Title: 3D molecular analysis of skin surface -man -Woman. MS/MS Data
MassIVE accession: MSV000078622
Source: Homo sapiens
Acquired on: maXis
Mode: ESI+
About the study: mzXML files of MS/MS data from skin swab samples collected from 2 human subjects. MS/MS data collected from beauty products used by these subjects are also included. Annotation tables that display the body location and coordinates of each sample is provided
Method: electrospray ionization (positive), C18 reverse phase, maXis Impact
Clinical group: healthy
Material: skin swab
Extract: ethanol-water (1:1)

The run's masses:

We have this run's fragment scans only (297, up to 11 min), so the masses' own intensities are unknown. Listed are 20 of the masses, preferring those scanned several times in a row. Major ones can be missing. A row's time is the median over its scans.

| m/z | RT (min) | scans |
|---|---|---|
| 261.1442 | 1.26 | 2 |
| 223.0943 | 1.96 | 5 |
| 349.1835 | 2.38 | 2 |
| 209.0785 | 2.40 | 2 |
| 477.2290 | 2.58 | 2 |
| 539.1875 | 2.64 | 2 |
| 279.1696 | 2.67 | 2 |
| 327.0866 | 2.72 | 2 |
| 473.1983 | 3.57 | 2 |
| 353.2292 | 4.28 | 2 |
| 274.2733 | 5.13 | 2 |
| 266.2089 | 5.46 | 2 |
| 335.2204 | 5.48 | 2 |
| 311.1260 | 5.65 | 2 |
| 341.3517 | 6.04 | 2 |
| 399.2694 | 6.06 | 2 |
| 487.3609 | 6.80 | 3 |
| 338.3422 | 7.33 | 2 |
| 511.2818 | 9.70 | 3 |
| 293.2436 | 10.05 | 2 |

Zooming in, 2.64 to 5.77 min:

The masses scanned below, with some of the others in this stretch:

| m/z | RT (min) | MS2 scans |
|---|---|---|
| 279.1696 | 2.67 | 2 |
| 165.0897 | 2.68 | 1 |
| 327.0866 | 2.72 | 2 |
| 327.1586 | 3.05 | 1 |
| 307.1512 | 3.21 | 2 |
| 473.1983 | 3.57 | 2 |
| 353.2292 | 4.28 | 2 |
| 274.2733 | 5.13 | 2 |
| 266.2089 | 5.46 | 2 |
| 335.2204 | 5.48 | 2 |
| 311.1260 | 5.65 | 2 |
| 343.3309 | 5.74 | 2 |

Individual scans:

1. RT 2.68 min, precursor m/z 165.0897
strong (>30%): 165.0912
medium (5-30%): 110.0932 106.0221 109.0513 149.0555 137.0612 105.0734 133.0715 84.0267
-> Tentative composition C10H13O2+. Some main peaks are unassigned, so the spectrum may be mixed.

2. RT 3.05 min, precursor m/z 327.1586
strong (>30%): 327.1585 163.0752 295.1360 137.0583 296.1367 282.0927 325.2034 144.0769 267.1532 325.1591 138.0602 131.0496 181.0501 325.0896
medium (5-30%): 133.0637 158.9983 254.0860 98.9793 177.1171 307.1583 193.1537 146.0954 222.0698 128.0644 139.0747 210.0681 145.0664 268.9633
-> Tentative composition C20H23O4+. This ion alone may not settle the call. Some main peaks are unassigned, so the spectrum may be mixed.

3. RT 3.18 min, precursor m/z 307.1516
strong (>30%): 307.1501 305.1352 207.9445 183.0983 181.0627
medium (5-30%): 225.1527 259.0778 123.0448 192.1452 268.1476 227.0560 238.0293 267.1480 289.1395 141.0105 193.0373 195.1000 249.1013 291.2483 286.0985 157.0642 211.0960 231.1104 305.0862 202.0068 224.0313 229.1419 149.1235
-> Neutral losses: H2O to 289.1395. Fragment formulas: 289.1395 C15H22NaO4+, 183.0983 C8H16NaO3+, 157.0642 C11H9O+, 123.0448 C7H7O2+. Tentative composition C15H24NaO5+. Some main peaks are unassigned, so the spectrum may be mixed.

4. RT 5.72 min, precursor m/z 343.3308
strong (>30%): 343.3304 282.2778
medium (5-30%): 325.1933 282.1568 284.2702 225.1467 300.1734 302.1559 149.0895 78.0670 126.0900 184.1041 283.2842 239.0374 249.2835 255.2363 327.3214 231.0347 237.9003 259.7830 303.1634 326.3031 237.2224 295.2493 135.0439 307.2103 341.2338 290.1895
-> Fragments: 326.3031 C20H40NO2+, 282.2778 C18H36NO+, 126.0900 C7H12NO+. Tentative composition C20H43N2O2+.

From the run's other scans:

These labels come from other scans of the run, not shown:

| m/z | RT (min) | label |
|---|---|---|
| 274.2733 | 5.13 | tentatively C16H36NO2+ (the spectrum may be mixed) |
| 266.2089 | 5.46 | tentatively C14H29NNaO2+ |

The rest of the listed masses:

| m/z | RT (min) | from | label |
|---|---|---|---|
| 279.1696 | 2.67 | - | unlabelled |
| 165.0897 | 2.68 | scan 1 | tentatively C10H13O2+ (the spectrum may be mixed) |
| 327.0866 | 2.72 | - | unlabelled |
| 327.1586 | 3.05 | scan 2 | tentatively C20H23O4+ (the spectrum may be mixed) |
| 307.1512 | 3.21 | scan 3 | tentatively C15H24NaO5+ (the spectrum may be mixed) |
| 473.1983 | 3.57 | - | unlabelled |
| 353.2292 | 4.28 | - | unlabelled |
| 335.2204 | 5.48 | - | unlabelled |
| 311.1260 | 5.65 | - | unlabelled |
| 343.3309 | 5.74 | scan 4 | tentatively C20H43N2O2+ |